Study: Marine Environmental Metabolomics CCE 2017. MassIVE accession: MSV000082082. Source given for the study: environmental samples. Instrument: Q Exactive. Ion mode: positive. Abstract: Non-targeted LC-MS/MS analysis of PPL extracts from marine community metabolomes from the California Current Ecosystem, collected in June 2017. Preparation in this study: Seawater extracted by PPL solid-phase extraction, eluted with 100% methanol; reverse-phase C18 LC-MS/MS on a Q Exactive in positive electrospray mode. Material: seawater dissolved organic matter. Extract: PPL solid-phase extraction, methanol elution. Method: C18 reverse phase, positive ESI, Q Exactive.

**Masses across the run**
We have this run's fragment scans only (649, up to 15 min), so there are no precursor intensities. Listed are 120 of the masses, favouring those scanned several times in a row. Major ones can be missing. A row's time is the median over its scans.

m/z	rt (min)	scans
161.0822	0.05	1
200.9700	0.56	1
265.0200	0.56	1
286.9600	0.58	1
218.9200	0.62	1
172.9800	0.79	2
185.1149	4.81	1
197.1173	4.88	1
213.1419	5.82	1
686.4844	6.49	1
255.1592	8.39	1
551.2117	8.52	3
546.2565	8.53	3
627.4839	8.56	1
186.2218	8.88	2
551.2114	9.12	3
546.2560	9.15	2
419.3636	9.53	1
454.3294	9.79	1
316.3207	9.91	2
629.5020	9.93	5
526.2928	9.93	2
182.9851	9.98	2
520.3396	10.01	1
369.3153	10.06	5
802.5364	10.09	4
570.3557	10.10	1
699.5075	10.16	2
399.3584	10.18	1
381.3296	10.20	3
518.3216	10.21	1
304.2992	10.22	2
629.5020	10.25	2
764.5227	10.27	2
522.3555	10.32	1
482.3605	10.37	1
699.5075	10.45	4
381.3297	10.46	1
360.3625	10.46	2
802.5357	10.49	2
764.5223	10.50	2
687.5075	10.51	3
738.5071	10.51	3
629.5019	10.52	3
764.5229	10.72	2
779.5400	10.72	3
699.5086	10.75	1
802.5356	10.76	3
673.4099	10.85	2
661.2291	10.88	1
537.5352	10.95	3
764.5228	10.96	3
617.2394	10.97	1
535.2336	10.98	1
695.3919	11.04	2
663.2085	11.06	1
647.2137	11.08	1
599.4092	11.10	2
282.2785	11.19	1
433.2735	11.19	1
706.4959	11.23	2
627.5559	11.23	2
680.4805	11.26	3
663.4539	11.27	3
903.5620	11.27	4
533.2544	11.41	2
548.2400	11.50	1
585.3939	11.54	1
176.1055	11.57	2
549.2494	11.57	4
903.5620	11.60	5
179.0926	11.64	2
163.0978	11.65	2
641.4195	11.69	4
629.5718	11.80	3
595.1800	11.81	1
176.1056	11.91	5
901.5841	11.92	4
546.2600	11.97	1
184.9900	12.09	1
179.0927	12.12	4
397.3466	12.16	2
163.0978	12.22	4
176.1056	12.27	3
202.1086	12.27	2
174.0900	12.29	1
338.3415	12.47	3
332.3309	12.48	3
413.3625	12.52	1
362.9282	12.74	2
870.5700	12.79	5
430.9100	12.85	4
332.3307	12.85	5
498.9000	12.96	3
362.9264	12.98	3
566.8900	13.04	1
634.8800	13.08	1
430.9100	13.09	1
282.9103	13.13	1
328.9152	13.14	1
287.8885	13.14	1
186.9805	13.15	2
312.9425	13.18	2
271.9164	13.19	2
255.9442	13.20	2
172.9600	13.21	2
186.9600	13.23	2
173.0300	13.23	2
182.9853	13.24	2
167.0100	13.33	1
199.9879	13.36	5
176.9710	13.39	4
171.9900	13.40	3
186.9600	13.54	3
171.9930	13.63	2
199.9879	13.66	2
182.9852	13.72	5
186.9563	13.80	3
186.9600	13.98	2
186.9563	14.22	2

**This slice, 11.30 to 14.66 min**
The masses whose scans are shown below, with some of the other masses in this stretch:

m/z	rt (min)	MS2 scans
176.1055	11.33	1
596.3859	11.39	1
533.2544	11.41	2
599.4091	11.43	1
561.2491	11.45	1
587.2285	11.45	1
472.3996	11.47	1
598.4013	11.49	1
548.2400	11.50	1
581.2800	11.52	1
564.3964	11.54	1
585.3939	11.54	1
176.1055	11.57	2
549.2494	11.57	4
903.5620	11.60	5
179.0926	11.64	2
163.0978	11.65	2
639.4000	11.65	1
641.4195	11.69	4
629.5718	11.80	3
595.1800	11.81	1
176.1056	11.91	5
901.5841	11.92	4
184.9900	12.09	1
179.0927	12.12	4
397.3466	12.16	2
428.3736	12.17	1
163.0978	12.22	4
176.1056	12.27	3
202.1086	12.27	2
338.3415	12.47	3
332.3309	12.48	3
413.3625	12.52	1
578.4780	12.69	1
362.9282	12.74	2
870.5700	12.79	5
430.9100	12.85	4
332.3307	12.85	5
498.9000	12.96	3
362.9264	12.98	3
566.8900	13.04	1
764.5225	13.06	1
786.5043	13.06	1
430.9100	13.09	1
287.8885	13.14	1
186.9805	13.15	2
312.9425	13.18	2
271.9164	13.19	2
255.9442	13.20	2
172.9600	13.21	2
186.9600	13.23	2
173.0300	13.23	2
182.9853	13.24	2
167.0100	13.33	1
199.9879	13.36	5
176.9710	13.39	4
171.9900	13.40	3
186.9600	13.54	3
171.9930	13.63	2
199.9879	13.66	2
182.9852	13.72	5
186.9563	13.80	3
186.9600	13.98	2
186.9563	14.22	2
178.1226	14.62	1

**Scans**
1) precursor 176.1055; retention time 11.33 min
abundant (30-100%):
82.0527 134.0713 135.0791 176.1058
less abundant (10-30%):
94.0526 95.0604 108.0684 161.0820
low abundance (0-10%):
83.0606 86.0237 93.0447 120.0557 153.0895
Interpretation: Low-mass fragments fit 161.0820 C8H9N4+, 134.0713 C7H8N3+, 120.0557 C6H6N3+.

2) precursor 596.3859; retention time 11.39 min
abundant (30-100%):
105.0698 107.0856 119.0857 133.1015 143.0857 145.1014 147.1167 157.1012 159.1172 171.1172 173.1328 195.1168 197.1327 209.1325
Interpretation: Low-mass fragments fit 171.1172 C13H15+, 157.1012 C12H13+, 147.1167 C11H15+, 145.1014 C11H13+, 119.0857 C9H11+. Ranked ion formulas (unconfirmed): C36H55NO4P+, score 0.09.

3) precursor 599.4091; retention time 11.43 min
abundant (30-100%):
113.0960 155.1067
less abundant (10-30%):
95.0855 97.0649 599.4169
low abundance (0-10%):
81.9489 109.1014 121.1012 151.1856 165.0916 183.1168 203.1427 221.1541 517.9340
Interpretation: Tentative composition C40H55O4+.

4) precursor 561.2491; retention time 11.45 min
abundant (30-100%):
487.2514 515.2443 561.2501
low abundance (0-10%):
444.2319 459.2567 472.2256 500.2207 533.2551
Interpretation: Losses from the precursor: CH2O2 to 515.2443. Assigned ions: 533.2551 C33H33N4O3+, 515.2443 C33H31N4O2+, 444.2319 C32H30NO+. Tentative composition C34H33N4O4+.

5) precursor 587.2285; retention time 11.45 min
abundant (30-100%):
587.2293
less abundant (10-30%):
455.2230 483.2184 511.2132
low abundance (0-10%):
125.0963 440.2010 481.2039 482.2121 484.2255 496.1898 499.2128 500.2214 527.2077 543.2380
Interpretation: Losses from the precursor: CO2 to 543.2380, C2H4O2 to 527.2077. Fragment formulas: 511.2132 C33H27N4O2+, 483.2184 C32H27N4O+. Ion C35H31N4O5+, likely [M+H]+ of C35H30N4O5; structure open. Likely class: Tetrapyrroles and derivatives.

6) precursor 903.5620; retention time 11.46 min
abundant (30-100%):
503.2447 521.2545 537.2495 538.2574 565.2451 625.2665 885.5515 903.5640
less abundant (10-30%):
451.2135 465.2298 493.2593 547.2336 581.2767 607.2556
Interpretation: Losses from the precursor: H2O to 885.5515. Assigned ions: 625.2665 C35H37N4O7+, 565.2451 C33H33N4O5+, 537.2495 C32H33N4O4+, 503.2447 C32H31N4O2+. Tentatively C=Cc1c(C)c2cc3nc(c4c5nc(cc6[nH]c(cc1[nH]2)c(C)c6CC)C(C)=C5C(=O)OC4(O)C(=O)OC)C(CCC(=O)OCC=C(C)CCCC(C)CCCC(C)CCCC(C)C)C3C or a related isomer (C55H74N4O7, [M+H]+). Likely class: Tetrapyrroles and derivatives.

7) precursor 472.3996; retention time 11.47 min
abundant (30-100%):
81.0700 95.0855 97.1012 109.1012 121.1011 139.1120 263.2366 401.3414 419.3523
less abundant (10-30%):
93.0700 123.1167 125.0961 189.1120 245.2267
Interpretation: Fragment formulas: 419.3523 C27H47O3+, 95.0855 C7H11+, 81.0700 C6H9+. Ion C27H54NO5+, likely [M+NH4]+ of C27H50O5; structure open.

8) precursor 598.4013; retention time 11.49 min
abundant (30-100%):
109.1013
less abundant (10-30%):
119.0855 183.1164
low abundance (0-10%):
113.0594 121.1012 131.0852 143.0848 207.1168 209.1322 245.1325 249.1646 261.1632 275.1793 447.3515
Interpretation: Low-mass fragments fit 131.0852 C10H11+, 121.1012 C9H13+, 119.0855 C9H11+, 113.0594 C6H9O2+, 109.1013 C8H13+.

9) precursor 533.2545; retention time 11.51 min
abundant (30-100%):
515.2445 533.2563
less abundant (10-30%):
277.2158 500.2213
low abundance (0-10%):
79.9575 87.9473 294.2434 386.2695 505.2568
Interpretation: Losses from the precursor: H2O to 515.2445. Ion C33H33N4O3+, likely [M+H]+ of C33H32N4O3; structure open. Likely class: Tetrapyrroles and derivatives.

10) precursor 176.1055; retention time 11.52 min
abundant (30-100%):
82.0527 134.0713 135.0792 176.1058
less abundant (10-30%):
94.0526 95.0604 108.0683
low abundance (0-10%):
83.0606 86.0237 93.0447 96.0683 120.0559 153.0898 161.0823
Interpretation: Low-mass fragments fit 161.0823 C8H9N4+, 134.0713 C7H8N3+, 120.0559 C6H6N3+.

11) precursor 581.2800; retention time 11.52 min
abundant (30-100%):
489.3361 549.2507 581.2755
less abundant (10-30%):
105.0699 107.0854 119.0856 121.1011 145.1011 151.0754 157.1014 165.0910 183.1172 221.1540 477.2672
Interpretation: Low-mass fragments fit 165.0910 C10H13O2+, 157.1014 C12H13+, 151.0754 C9H11O2+, 121.1011 C9H13+, 119.0856 C9H11+.

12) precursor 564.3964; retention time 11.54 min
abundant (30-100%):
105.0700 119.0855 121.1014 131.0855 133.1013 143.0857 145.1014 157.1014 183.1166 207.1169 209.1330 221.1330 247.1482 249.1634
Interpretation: Low-mass fragments fit 157.1014 C12H13+, 145.1014 C11H13+, 143.0857 C11H11+, 119.0855 C9H11+, 105.0700 C8H9+. Ranked ion formulas (unconfirmed): C36H55NO2P+, score 0.10.

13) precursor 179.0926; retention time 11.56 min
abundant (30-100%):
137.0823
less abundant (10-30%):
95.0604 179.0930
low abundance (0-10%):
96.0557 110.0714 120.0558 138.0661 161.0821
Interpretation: Assigned ions: 137.0823 C6H9N4+, 120.0558 C6H6N3+, 95.0604 C5H7N2+. Composition C8H11N4O+; not identified further.

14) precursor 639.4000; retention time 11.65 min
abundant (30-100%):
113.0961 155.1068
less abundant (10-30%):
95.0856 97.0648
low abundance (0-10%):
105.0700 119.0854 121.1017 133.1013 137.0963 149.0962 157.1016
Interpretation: Low-mass fragments fit 155.1068 C9H15O2+, 113.0961 C7H13O+, 97.0648 C6H9O+, 95.0856 C7H11+. Ranked ion formulas (unconfirmed): C37H55N2O7+, score 0.42.

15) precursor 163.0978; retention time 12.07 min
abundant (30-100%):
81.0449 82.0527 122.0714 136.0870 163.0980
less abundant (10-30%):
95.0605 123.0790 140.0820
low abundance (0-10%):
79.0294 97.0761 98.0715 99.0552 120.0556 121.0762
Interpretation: Assigned product ions: 136.0870 C7H10N3+, 122.0714 C6H8N3+, 98.0715 C4H8N3+, 97.0761 C5H9N2+, 95.0605 C5H7N2+, 81.0449 C4H5N2+. Composition C8H11N4+; not identified further.

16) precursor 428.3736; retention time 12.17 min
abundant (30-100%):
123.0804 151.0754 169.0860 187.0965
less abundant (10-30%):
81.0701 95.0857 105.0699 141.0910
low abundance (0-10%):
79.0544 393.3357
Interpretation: Assigned product ions: 151.0754 C9H11O2+, 123.0804 C8H11O+. Composition C25H50NO4+; not identified further.

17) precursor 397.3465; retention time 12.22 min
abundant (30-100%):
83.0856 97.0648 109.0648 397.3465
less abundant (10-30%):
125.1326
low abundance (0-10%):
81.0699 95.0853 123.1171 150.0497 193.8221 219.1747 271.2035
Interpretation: Assigned ions: 125.1326 C9H17+, 109.0648 C7H9O+, 97.0648 C6H9O+, 83.0856 C6H11+. Composition C28H45O+; not identified further. Likely class: Steroids and steroid derivatives.

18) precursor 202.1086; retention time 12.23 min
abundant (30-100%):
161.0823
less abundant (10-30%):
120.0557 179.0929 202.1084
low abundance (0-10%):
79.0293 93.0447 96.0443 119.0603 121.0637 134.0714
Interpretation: Composition C10H12N5+; not identified further.

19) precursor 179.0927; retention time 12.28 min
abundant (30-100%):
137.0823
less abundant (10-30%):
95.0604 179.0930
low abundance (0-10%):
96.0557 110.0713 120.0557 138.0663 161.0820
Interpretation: Peaks explained: 137.0823 C6H9N4+, 120.0557 C6H6N3+, 96.0557 C4H6N3+, 95.0604 C5H7N2+. Composition C8H11N4O+; not identified further.

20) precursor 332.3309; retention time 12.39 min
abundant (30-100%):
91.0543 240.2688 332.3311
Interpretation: Assigned product ions: 240.2688 C16H34N+, 91.0543 C7H7+. Benzyl-dimethyl-tetradecylammonium, CCCCCCCCCCCCCC[N+](C)(C)Cc1ccccc1 or a close isomer (C23H42N, [M]+). Likely class: Benzene and substituted derivatives.

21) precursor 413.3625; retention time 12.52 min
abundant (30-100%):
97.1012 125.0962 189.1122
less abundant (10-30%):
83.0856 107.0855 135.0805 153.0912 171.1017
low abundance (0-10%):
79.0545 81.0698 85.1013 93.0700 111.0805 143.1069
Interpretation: Fragment formulas: 189.1122 C9H17O4+, 125.0962 C8H13O+. Composition C25H49O4+; not identified further. Likely class: Fatty Acyls.

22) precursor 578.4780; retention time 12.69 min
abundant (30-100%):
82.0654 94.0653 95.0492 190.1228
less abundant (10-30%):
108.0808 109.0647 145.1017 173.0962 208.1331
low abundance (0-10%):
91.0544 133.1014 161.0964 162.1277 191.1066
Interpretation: Fragments: 208.1331 C12H18NO2+, 190.1228 C12H16NO+, 145.1017 C11H13+, 95.0492 C6H7O+. Level 4: C35H64NO5+.

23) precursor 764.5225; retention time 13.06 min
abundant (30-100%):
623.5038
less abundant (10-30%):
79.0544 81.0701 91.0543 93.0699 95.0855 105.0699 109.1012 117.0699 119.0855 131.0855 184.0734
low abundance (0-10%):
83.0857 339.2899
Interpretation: Fragment formulas: 623.5038 C41H67O4+, 95.0855 C7H11+, 93.0699 C7H9+, 91.0543 C7H7+, 81.0701 C6H9+, 79.0544 C6H7+. Composition C43H75NO8P+; not identified further. Likely class: Glycerophospholipids.

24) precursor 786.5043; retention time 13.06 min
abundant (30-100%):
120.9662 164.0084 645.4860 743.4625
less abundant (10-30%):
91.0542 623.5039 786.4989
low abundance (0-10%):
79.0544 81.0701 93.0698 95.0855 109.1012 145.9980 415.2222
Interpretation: Peaks explained: 743.4625 C41H69NaO8P+, 623.5039 C41H67O4+, 164.0084 C2H8NNaO4P+, 91.0542 C7H7+. [M+Na]+ of PE 38:6, C43H74NO8P.

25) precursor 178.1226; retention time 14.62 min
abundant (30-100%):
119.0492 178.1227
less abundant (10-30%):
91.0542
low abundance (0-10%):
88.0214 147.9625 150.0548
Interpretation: Composition C11H16NO+; not identified further.
Candidates for C11H16NO [M]+, with the chance of each: [(E)-2-(4-hydroxyphenyl)ethenyl]-trimethylazanium, C[N+](C)(C)C=Cc1ccc(O)cc1 (0.12); trimethyl(phenacyl)azanium, C[N+](C)(C)CC(=O)c1ccccc1 (0.10); trimethyl-(4-methylbenzoyl)azanium, Cc1ccc(C(=O)[N+](C)(C)C)cc1 (0.06); (2-formylphenyl)methyl-trimethylazanium, C[N+](C)(C)Cc1ccccc1C=O (0.05); something else (0.67)

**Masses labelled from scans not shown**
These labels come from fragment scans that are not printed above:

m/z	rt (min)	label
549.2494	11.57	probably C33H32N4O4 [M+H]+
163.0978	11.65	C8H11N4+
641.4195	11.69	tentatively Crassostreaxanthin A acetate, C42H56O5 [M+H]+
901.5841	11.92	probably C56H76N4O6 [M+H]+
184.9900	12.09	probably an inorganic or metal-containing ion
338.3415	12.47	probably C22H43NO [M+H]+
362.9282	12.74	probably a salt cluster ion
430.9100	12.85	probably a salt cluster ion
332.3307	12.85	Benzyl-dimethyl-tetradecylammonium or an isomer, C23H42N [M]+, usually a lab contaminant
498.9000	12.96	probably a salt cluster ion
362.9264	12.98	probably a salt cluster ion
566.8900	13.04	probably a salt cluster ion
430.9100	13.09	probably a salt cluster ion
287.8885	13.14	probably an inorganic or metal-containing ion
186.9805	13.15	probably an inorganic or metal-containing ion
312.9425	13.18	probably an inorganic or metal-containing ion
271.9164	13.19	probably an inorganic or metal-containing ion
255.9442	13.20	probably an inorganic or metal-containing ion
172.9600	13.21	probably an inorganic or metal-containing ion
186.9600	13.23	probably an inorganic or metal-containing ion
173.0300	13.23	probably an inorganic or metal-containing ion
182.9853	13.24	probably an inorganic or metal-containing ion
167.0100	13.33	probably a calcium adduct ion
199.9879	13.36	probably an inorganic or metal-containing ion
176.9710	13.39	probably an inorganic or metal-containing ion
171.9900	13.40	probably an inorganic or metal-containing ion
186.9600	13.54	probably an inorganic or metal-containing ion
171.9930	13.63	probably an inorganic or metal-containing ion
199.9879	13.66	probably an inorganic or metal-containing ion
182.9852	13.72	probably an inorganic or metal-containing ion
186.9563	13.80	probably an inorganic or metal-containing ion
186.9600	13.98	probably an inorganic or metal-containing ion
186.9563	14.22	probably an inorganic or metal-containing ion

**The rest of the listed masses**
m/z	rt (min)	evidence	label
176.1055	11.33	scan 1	unknown
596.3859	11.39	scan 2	unknown
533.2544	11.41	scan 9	probably C33H32N4O3 [M+H]+
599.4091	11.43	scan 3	tentatively C40H55O4+
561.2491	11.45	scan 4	tentatively C34H33N4O4+
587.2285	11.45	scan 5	probably C35H30N4O5 [M+H]+
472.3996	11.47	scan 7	probably C27H50O5 [M+NH4]+
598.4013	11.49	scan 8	unknown
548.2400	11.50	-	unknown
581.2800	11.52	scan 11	unknown
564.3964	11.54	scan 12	unknown
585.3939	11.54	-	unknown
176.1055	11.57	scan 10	unknown
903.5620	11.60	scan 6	tentatively C=Cc1c(C)c2cc3nc(c4c5nc(cc6[nH]c(cc1[nH]2)c(C)c6CC)C(C)=C5C(=O)OC4(O)C(=O)OC)C(CCC(=O)OCC=C(C)CCCC(C)CCCC(C)CCCC(C)C)C3C or an isomer, C55H74N4O7 [M+H]+
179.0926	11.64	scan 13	C8H11N4O+
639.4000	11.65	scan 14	unknown
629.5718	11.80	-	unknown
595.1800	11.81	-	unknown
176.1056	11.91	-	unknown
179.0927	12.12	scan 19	C8H11N4O+
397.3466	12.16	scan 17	C28H45O+
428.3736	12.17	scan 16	C25H50NO4+
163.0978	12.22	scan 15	C8H11N4+
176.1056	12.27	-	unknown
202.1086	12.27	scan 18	C10H12N5+
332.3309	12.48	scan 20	Benzyl-dimethyl-tetradecylammonium or an isomer, C23H42N [M]+, usually a lab contaminant
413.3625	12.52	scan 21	C25H49O4+
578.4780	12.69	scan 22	C35H64NO5+
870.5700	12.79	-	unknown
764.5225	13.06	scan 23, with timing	probably [M+H]+ of the molecule that gives 786.5043 (PE 38:6)
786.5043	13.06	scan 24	PE 38:6, C43H74NO8P [M+Na]+
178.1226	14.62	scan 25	C11H16NO+

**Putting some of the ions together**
- At 13.06 min, 2 masses probably come from one molecule, PE 38:6 (C43H74NO8P): 786.5043 [M+Na]+ and 764.5225 [M+H]+.